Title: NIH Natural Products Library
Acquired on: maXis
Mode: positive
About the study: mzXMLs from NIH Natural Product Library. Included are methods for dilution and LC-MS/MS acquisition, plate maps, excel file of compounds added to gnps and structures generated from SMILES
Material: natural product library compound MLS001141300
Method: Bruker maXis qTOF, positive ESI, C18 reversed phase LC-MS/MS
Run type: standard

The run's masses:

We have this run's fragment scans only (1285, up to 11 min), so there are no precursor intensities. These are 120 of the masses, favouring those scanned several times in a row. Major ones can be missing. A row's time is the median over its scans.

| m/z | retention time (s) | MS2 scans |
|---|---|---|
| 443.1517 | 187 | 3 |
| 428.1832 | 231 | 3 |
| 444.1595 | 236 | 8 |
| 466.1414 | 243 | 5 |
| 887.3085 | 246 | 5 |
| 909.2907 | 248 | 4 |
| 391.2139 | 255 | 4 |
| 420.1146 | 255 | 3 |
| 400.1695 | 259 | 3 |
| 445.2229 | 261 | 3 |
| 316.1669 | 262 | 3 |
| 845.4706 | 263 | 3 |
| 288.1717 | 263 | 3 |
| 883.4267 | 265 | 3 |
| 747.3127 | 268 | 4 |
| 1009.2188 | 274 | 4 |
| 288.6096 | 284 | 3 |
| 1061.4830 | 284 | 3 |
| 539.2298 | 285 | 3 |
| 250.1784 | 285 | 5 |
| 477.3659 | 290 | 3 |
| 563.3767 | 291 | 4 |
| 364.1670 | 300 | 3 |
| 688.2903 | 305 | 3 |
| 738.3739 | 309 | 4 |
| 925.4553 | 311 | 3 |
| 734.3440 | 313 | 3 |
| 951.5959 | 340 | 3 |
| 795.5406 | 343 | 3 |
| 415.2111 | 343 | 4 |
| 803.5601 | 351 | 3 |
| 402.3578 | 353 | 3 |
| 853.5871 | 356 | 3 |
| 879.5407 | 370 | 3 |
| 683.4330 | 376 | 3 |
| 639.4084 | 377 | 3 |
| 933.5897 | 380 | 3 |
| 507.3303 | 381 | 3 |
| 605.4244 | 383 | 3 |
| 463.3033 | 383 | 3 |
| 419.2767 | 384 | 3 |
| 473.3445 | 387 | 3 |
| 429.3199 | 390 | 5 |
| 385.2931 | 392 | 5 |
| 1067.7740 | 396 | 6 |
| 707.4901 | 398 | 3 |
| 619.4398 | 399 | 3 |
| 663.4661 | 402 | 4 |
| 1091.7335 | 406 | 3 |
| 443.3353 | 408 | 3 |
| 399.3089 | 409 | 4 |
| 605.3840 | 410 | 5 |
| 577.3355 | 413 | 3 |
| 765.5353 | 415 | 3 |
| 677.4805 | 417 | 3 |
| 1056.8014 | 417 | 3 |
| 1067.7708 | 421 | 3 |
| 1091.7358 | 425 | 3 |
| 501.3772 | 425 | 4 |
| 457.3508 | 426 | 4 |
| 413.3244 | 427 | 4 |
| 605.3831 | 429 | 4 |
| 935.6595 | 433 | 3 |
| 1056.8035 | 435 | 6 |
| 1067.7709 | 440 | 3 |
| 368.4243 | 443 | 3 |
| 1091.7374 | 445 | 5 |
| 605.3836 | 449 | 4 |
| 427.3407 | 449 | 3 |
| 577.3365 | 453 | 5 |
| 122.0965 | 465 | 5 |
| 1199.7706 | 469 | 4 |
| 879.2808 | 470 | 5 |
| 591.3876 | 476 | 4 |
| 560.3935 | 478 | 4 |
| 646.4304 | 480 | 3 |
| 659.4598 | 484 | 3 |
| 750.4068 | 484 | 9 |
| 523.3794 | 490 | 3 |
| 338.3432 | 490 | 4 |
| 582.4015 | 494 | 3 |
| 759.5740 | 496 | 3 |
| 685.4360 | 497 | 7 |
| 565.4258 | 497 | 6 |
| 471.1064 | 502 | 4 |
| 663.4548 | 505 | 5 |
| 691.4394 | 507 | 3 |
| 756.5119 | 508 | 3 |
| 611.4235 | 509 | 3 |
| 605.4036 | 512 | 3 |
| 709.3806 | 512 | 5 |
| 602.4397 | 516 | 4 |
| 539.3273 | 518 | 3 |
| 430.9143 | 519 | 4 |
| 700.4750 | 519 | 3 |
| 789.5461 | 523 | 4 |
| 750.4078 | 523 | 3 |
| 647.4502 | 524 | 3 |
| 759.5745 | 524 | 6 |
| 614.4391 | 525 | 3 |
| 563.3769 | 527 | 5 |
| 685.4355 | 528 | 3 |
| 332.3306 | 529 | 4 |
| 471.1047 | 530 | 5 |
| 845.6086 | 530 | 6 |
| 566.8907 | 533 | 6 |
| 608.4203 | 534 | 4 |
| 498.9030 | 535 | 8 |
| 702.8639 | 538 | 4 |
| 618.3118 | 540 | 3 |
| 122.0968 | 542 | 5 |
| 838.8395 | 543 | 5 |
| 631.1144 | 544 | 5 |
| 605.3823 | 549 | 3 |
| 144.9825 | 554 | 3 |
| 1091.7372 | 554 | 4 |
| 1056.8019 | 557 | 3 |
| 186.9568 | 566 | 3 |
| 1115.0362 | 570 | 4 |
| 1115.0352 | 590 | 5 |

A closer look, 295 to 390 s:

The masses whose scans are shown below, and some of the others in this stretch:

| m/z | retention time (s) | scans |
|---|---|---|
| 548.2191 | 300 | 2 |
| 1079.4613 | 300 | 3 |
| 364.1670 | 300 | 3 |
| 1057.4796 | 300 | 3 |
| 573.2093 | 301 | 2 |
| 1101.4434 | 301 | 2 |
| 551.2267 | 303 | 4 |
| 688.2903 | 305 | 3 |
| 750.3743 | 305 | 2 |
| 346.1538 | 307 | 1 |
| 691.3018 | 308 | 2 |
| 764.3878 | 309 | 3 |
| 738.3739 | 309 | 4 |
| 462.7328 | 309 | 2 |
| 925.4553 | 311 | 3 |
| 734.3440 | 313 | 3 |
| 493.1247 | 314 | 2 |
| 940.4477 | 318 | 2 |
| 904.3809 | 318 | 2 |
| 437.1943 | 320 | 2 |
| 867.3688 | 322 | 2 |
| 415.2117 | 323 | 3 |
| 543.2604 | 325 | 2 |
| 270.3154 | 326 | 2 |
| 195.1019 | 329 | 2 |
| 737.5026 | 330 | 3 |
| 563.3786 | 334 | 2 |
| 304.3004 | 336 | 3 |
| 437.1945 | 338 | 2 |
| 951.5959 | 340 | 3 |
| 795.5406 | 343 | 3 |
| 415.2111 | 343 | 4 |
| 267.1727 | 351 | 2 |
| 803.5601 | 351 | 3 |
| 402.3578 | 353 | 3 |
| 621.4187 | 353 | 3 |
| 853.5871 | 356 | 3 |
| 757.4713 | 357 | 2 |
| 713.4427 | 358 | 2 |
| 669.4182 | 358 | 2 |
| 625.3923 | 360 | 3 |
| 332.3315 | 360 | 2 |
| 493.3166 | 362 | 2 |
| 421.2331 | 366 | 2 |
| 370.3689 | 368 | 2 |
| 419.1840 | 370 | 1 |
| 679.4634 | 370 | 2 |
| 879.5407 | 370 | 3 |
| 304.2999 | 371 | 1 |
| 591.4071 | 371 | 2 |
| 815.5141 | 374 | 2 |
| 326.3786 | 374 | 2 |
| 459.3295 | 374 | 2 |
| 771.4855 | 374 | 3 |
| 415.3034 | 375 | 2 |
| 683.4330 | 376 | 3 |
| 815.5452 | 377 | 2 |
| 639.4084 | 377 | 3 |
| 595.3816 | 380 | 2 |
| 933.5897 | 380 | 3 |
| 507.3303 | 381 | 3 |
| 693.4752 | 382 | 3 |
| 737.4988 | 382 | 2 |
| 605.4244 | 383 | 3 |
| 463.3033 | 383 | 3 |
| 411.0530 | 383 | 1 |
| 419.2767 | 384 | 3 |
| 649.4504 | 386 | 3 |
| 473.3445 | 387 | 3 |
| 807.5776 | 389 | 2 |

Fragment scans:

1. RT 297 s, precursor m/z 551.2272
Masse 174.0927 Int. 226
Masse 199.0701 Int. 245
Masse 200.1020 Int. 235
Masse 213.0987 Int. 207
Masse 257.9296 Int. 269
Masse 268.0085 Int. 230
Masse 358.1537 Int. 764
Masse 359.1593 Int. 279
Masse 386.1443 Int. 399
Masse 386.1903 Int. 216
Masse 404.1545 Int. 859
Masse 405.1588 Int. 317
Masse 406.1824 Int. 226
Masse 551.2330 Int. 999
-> [M+Na]+ of C30H32N4O5; a weak lead is CCC(C)C(NC(=O)C1Cc2c([nH]c3ccccc23)C2c3ccccc3C(=O)N12)C(=O)N1CCCC1C(=O)O or something close to it. A better scan would help confirm this.
Assigned peaks: 174.0927 C11H12NO+; 551.2330 C30H32N4NaO5+ (precursor)
Possible structures for C30H32N4O5 [M+Na]+ (probability): CCC(C)C(NC(=O)C1Cc2c([nH]c3ccccc23)C2c3ccccc3C(=O)N12)C(=O)N1CCCC1C(=O)O (0.10); CC(C)CC(NC(=O)C1Cc2c([nH]c3ccccc23)C2c3ccccc3C(=O)N12)C(=O)N1CCCC1C(=O)O (0.07); something else (0.83)

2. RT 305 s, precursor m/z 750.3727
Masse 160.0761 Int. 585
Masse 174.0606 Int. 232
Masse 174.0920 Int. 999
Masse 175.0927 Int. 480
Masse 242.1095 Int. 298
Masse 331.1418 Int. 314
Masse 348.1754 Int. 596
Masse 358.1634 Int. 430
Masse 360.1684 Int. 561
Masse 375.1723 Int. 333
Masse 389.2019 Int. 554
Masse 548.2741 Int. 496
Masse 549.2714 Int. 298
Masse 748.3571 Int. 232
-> No confident match or formula.

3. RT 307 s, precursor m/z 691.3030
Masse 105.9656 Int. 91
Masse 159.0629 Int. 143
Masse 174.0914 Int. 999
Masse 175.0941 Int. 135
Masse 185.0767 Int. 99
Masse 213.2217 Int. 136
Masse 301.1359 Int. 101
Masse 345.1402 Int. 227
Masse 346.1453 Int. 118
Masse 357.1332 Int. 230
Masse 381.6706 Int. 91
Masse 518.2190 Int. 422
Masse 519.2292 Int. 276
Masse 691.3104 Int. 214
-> Tentative composition C42H39N6O4+. Another ion of the same compound would help confirm this.
Assigned peaks: 174.0914 C11H12NO+; 301.1359 C20H17N2O+; 345.1402 C25H17N2+; 346.1453 C22H20NO3+; 691.3104 C42H39N6O4+ (precursor)

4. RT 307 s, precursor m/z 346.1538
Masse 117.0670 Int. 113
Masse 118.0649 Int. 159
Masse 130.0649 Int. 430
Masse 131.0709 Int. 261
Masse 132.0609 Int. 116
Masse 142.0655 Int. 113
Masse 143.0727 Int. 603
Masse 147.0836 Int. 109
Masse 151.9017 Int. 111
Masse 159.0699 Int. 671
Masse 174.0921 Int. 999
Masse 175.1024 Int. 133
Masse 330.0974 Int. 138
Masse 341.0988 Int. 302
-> Likely formula C21H19N3O2 ([M+H]+, ion C21H20N3O2+).
Assigned peaks: 117.0670 C4H9N2O2+; 118.0649 C8H8N+; 130.0649 C9H8N+; 142.0655 C10H8N+; 174.0921 C11H12NO+ (C10H8N2O lost)
Possible structures for C21H19N3O2 [M+H]+ (probability): N-[2-(5-methoxy-1H-indol-3-yl)ethyl]quinoline-2-carboxamide, COc1ccc2[nH]cc(CCNC(=O)c3ccc4ccccc4n3)c2c1 (0.46); something else (0.54)

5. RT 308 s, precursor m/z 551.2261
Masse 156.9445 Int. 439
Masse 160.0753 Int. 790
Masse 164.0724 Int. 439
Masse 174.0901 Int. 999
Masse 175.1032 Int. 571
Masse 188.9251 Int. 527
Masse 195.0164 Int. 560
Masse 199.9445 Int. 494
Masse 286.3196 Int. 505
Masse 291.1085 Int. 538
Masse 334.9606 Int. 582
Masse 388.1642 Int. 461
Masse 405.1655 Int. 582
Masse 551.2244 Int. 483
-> Tentative composition C30H32N4NaO5+. A better scan would help confirm this.

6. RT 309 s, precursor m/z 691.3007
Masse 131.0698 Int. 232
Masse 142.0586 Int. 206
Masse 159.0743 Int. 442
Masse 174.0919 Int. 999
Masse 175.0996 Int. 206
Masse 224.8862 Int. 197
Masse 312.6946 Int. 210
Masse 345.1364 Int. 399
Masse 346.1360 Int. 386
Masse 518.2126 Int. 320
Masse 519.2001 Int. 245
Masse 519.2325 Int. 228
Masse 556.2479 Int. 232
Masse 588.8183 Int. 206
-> Comes out with scan 4, and the two masses fit one molecule, C21H19N3O2, as [M+H]+ there and [2M+H]+ here. The ion is then C42H39N6O4+.
Assigned peaks: 174.0919 C11H12NO+; 346.1360 C24H16N3+

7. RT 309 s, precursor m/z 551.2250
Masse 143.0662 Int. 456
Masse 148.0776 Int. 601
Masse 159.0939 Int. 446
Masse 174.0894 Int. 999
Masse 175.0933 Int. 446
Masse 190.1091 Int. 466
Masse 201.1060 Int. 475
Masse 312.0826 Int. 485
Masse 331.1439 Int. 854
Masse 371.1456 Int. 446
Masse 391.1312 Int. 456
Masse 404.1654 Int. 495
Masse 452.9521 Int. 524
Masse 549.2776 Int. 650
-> [M+Na]+ of C30H32N4O5; a weak lead is CCC(C)C(NC(=O)C1Cc2c([nH]c3ccccc23)C2c3ccccc3C(=O)N12)C(=O)N1CCCC1C(=O)O or something close to it. A better scan would help confirm this.
Assigned peaks: 148.0776 C9H10NO+; 159.0939 C10H11N2+; 190.1091 C8H16NO4+
Possible structures for C30H32N4O5 [M+Na]+ (probability): CCC(C)C(NC(=O)C1Cc2c([nH]c3ccccc23)C2c3ccccc3C(=O)N12)C(=O)N1CCCC1C(=O)O (0.10); CC(C)CC(NC(=O)C1Cc2c([nH]c3ccccc23)C2c3ccccc3C(=O)N12)C(=O)N1CCCC1C(=O)O (0.07); something else (0.83)

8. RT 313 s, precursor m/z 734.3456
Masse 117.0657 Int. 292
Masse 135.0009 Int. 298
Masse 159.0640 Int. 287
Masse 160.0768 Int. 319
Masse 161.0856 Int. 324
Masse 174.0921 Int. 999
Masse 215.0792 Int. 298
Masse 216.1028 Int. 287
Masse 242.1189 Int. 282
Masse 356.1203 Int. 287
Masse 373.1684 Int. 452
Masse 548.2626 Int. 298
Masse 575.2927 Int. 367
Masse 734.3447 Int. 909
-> No annotation.

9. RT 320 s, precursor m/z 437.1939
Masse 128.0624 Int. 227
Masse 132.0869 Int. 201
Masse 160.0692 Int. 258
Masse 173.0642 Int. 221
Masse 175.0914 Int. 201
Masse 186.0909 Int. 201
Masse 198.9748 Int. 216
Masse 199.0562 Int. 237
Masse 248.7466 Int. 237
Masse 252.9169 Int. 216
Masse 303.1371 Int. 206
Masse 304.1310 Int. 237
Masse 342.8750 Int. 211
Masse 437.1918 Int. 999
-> Tentative composition C24H30NaO6+. A better scan would help confirm this.

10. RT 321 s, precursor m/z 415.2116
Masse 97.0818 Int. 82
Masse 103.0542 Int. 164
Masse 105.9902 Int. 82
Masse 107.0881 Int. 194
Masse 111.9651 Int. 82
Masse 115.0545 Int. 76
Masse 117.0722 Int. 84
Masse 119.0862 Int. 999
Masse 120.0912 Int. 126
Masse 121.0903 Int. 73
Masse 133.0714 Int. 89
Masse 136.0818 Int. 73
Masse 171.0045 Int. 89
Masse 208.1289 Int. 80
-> Likely formula C24H30O6 ([M+H]+, ion C24H31O6+).
Assigned peaks: 103.0542 C8H7+; 115.0545 C9H7+; 119.0862 C9H11+

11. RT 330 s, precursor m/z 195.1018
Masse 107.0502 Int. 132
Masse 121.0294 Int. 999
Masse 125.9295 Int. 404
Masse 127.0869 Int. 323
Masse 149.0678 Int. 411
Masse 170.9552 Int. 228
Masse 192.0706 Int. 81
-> Likely formula C11H14O3 ([M+H]+, ion C11H15O3+).

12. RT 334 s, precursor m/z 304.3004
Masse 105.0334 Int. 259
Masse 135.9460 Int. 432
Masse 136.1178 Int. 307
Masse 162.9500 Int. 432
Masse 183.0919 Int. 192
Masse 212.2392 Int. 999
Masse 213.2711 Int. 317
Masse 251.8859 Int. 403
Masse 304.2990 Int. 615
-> Tentative composition C21H38N+. Some main peaks are unassigned, so the spectrum may be mixed.

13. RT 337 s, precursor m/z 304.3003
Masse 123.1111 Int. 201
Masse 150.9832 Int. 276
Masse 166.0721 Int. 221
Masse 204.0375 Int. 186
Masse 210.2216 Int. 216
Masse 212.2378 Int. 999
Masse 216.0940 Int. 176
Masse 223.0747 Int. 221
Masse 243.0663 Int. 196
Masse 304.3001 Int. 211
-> Tentative composition C21H38N+. Some main peaks are unassigned, so the spectrum may be mixed.

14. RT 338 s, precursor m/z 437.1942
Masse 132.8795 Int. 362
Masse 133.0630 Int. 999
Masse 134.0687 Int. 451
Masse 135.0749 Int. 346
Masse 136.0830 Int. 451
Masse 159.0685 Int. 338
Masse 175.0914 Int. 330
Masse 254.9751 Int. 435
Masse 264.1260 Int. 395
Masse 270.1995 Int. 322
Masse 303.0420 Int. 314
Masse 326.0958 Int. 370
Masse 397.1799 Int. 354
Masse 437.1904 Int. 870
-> Tentative composition C24H30NaO6+. Another ion of the same compound would help confirm this. Some main peaks are unassigned, so the spectrum may be mixed.

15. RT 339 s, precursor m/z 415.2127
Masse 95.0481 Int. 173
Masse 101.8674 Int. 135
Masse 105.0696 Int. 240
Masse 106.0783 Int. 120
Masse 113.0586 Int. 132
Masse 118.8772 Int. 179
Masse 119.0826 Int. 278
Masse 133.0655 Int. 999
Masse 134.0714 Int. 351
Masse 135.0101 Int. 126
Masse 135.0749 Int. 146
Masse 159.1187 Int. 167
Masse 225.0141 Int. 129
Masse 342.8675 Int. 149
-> Tentative composition C24H31O6+. A better scan would help confirm this.
Assigned peaks: 95.0481 C6H7O+; 105.0696 C8H9+; 113.0586 C6H9O2+; 133.0655 C9H9O+; 159.1187 C12H15+
Possible structures (probability): Schizandrin, COc1cc2c(c(OC)c1OC)-c1c(cc(OC)c(OC)c1OC)CC(C)(O)C(C)C2 as [M+H-H2O]+ (0.06); CCc1ccc(C2OC3COC(c4ccc(CC)cc4)OC3C(C(O)CO)O2)cc1 as [M+H]+ (0.04); Dimethyldibenzylidene sorbitol, Cc1ccc(C2OC3COC(c4ccc(C)c(C)c4)OC3C(C(O)CO)O2)cc1C as [M+H]+ (0.04); something else (0.86)

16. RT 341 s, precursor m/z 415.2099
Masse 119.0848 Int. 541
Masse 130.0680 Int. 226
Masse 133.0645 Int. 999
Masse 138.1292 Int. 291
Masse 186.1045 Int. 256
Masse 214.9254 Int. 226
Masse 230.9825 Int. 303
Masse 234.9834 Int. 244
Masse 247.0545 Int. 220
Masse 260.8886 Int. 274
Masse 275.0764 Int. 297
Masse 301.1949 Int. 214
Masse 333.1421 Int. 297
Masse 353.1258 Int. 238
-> Tentative composition C24H31O6+. A better scan would help confirm this. Some main peaks are unassigned, so the spectrum may be mixed.

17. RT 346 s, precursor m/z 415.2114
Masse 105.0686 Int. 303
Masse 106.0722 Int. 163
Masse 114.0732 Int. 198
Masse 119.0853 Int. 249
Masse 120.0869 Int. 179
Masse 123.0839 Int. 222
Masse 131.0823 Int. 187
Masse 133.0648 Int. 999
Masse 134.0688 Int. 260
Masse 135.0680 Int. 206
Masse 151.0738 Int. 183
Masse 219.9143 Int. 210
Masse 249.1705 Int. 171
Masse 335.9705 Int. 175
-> Tentative composition C24H31O6+. Some main peaks are unassigned, so the spectrum may be mixed.

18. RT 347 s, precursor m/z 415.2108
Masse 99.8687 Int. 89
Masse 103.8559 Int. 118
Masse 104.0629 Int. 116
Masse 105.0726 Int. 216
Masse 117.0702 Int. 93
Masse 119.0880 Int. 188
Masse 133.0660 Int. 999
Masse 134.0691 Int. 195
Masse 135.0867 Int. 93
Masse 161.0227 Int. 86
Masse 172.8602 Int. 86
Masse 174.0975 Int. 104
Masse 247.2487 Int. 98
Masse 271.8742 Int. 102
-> Tentative composition C24H31O6+. A better scan would help confirm this.
Assigned peaks: 117.0702 C9H9+; 133.0660 C9H9O+; 161.0227 C9H5O3+
Possible structures (probability): Schizandrin, COc1cc2c(c(OC)c1OC)-c1c(cc(OC)c(OC)c1OC)CC(C)(O)C(C)C2 as [M+H-H2O]+ (0.06); CCc1ccc(C2OC3COC(c4ccc(CC)cc4)OC3C(C(O)CO)O2)cc1 as [M+H]+ (0.04); Dimethyldibenzylidene sorbitol, Cc1ccc(C2OC3COC(c4ccc(C)c(C)c4)OC3C(C(O)CO)O2)cc1C as [M+H]+ (0.04); something else (0.86)

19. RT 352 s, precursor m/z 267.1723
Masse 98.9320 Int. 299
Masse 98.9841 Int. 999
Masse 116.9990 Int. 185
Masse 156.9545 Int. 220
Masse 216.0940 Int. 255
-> Likely formula C12H27O4P ([M+H]+, ion C12H28O4P+). Class: Organic phosphoric acids and derivatives.
Assigned peaks: 98.9841 H4O4P+ (C12H24 lost)
Possible structures for C12H27O4P [M+H]+ (probability): Tributyl phosphate, CCCCOP(=O)(OCCCC)OCCCC (0.34); something else (0.66)

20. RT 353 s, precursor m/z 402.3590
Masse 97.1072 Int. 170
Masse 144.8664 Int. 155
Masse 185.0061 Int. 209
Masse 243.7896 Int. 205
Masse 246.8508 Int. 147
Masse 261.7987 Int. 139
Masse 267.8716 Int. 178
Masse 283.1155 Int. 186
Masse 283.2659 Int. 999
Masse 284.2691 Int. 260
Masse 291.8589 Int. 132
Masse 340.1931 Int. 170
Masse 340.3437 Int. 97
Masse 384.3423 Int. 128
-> Tentative composition C23H48NO4+. A better scan would help confirm this. Some main peaks are unassigned, so the spectrum may be mixed.

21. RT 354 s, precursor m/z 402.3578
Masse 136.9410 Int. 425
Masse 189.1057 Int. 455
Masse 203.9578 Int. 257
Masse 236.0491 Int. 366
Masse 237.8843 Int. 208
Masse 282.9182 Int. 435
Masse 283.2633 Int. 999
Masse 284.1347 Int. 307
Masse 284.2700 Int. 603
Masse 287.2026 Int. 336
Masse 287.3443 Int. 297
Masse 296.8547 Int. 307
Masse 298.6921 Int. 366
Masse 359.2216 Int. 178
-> Tentative composition C23H48NO4+. A better scan would help confirm this. Some main peaks are unassigned, so the spectrum may be mixed.

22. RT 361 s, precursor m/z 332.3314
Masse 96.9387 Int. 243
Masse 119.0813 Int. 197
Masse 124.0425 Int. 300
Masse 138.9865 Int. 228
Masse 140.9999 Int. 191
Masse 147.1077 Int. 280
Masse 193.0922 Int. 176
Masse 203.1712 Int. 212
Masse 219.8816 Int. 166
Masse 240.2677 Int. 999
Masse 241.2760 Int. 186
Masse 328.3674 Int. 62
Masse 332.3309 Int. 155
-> Benzyl-dimethyl-tetradecylammonium, CCCCCCCCCCCCCC[N+](C)(C)Cc1ccccc1 or a close isomer (C23H42N, [M]+). Some main peaks are unassigned, so the spectrum may be mixed.

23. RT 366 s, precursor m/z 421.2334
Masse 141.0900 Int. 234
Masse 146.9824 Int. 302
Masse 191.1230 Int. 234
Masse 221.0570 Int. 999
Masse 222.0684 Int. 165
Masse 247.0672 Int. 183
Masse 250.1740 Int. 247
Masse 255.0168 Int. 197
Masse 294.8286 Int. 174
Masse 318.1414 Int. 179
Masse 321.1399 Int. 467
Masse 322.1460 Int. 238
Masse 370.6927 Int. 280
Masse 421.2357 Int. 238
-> The ion is C18H39NaO7P+. Some main peaks are unassigned, so the spectrum may be mixed.

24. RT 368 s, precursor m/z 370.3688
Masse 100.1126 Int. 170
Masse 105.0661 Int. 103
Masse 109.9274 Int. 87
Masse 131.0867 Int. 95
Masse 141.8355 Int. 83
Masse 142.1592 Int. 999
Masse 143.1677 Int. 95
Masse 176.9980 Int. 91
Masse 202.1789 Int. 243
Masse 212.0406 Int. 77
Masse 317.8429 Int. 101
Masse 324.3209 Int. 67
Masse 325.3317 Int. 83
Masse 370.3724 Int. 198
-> Tentative composition C23H48NO2+.
Assigned peaks: 100.1126 C6H14N+; 142.1592 C9H20N+; 202.1789 C11H24NO2+ (C12H24 lost); 370.3724 C23H48NO2+ (precursor)

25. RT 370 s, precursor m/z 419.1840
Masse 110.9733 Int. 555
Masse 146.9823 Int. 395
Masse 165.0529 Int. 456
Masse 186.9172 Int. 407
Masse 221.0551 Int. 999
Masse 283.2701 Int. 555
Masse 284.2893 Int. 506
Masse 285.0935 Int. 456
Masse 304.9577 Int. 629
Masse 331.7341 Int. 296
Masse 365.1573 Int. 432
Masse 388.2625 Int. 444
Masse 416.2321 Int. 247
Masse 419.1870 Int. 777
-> Tentative composition C24H28NaO5+. Another ion of the same compound would help confirm this. Some main peaks are unassigned, so the spectrum may be mixed.

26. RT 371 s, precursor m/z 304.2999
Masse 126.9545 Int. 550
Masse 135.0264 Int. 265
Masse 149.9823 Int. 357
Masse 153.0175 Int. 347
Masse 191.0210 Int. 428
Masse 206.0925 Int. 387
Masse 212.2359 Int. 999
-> Tentative composition C21H38N+. Some main peaks are unassigned, so the spectrum may be mixed.

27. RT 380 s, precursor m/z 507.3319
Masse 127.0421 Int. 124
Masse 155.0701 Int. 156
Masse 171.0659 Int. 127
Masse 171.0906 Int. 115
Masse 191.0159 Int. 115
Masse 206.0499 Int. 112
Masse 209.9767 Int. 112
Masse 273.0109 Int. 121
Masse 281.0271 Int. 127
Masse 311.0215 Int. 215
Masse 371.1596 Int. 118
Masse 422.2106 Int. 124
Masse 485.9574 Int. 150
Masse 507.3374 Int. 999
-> Tentative composition C29H47O7+. A better scan would help confirm this. Some main peaks are unassigned, so the spectrum may be mixed.

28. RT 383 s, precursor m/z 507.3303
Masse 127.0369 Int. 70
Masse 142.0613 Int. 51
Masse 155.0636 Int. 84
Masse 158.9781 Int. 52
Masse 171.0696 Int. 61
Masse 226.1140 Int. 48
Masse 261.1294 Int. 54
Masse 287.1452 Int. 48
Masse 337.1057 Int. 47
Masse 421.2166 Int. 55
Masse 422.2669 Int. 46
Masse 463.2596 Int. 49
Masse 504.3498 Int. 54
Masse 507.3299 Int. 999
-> Tentative composition C29H47O7+. A better scan would help confirm this.

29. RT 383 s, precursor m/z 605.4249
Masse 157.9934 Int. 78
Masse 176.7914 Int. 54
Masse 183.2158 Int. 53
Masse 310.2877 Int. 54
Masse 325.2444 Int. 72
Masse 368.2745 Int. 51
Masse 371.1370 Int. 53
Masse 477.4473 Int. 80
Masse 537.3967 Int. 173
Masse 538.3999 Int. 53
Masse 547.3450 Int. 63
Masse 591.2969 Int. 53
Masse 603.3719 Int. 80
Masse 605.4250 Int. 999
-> Tentative composition C30H62NaO10+. Another ion of the same compound would help confirm this.

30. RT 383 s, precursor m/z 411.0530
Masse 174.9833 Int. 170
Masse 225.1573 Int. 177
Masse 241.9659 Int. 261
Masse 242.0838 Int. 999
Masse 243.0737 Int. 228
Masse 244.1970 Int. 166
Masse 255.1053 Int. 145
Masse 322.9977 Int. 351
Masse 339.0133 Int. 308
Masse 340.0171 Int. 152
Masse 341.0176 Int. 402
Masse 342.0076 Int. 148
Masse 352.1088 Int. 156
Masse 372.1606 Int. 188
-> Ranked ion formulas (unconfirmed): C11H16N4O11P+ 0.10.

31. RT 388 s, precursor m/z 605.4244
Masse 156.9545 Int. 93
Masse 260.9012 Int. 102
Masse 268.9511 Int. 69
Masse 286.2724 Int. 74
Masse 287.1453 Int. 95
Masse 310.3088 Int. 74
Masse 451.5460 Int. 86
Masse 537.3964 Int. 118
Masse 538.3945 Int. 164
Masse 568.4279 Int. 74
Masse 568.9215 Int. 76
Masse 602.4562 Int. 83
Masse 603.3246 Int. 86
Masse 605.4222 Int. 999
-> Tentative composition C30H62NaO10+. Another ion of the same compound would help confirm this.

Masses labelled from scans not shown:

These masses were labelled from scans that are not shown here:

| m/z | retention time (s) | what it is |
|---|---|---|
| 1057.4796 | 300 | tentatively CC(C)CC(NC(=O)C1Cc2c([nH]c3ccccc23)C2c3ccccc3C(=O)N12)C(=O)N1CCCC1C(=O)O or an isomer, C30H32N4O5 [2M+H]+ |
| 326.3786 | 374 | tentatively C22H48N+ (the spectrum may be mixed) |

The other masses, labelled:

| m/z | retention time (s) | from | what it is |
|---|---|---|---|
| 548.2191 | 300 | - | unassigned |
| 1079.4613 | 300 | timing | probably [2M+Na]+ of the molecule that gives 551.2267 (C30H32N4O5) |
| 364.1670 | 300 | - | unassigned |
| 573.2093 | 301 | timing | probably [M+2Na-H]+ of the molecule that gives 551.2267 (C30H32N4O5) |
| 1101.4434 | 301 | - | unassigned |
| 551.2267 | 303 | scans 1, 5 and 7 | tentatively CCC(C)C(NC(=O)C1Cc2c([nH]c3ccccc23)C2c3ccccc3C(=O)N12)C(=O)N1CCCC1C(=O)O or an isomer, C30H32N4O5 [M+Na]+ |
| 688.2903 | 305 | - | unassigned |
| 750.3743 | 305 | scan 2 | unassigned |
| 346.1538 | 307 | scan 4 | probably C21H19N3O2 [M+H]+ |
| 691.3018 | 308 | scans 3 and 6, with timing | probably [2M+H]+ of the molecule that gives 346.1538 (C21H19N3O2) |
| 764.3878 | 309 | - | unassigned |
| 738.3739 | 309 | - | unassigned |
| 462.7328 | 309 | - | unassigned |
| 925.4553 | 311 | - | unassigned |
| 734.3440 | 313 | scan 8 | unassigned |
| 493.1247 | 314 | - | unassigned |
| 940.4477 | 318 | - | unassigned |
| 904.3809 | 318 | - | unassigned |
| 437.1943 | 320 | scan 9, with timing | probably [M+Na]+ of the molecule that gives 415.2117 (C24H30O6) |
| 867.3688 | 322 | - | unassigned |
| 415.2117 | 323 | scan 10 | probably C24H30O6 [M+H]+ |
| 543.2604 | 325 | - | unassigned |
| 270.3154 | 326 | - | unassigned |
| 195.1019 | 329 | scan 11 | probably C11H14O3 [M+H]+ |
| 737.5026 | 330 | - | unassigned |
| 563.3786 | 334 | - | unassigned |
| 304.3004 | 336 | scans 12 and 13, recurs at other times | tentatively C21H38N+ (the spectrum may be mixed) (perhaps background, or a peak's tail) |
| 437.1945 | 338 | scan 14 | tentatively C24H30NaO6+ (the spectrum may be mixed) |
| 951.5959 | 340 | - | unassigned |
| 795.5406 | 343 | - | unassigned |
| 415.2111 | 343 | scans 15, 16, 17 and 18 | tentatively C24H31O6+ |
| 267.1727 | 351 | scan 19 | probably C12H27O4P [M+H]+ |
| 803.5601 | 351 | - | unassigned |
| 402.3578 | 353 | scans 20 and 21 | tentatively C23H48NO4+ (the spectrum may be mixed) |
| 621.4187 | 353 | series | likely an ethoxylated polymer, one of a series with steps of C2H4O |
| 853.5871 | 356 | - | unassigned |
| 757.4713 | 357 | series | likely an ethoxylated polymer, one of a series with steps of C2H4O |
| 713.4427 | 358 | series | likely an ethoxylated polymer, one of a series with steps of C2H4O |
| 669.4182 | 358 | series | likely an ethoxylated polymer, one of a series with steps of C2H4O |
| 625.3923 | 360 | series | likely an ethoxylated polymer, one of a series with steps of C2H4O |
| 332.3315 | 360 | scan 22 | likely Benzyl-dimethyl-tetradecylammonium or an isomer, C23H42N [M]+ (the spectrum may be mixed), usually a lab contaminant |
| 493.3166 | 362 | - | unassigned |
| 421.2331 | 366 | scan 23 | probably C18H39NaO7P+ (the spectrum may be mixed) |
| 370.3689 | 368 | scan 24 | tentatively C23H48NO2+ |
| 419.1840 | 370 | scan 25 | tentatively C24H28NaO5+ (the spectrum may be mixed) |
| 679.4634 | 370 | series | likely an ethoxylated polymer, one of a series with steps of C2H4O |
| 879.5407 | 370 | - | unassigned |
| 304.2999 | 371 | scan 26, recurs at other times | tentatively C21H38N+ (the spectrum may be mixed) (perhaps background, or a peak's tail) |
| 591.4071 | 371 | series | likely an ethoxylated polymer, one of a series with steps of C2H4O |
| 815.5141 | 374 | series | likely an ethoxylated polymer, one of a series with steps of C2H4O |
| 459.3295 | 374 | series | likely an ethoxylated polymer, one of a series with steps of C2H4O |
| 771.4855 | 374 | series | likely an ethoxylated polymer, one of a series with steps of C2H4O |
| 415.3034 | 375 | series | likely an ethoxylated polymer, one of a series with steps of C2H4O |
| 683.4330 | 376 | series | likely an ethoxylated polymer, one of a series with steps of C2H4O |
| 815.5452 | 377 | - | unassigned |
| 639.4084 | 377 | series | likely an ethoxylated polymer, one of a series with steps of C2H4O |
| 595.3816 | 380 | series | likely an ethoxylated polymer, one of a series with steps of C2H4O |
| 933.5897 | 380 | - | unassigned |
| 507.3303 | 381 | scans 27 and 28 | tentatively C29H47O7+ (the spectrum may be mixed) |
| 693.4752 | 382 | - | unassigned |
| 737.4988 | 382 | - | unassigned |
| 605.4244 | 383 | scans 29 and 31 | tentatively C30H62NaO10+ |
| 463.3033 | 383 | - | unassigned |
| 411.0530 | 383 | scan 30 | unassigned |
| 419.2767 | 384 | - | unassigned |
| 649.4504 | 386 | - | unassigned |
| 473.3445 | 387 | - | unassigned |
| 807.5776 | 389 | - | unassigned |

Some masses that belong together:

- At 303 s, 3 masses probably come from one molecule, tentatively CCC(C)C(NC(=O)C1Cc2c([nH]c3ccccc23)C2c3ccccc3C(=O)N12)C(=O)N1CCCC1C(=O)O or an isomer (C30H32N4O5): 551.2267 [M+Na]+, 573.2093 [M+2Na-H]+ and 1079.4613 [2M+Na]+.
- At 307 s, 2 masses probably come from one molecule, C21H19N3O2: 346.1538 [M+H]+ and 691.3018 [2M+H]+.
- At 323 s, 2 masses probably come from one molecule, C24H30O6: 415.2117 [M+H]+ and 437.1943 [M+Na]+.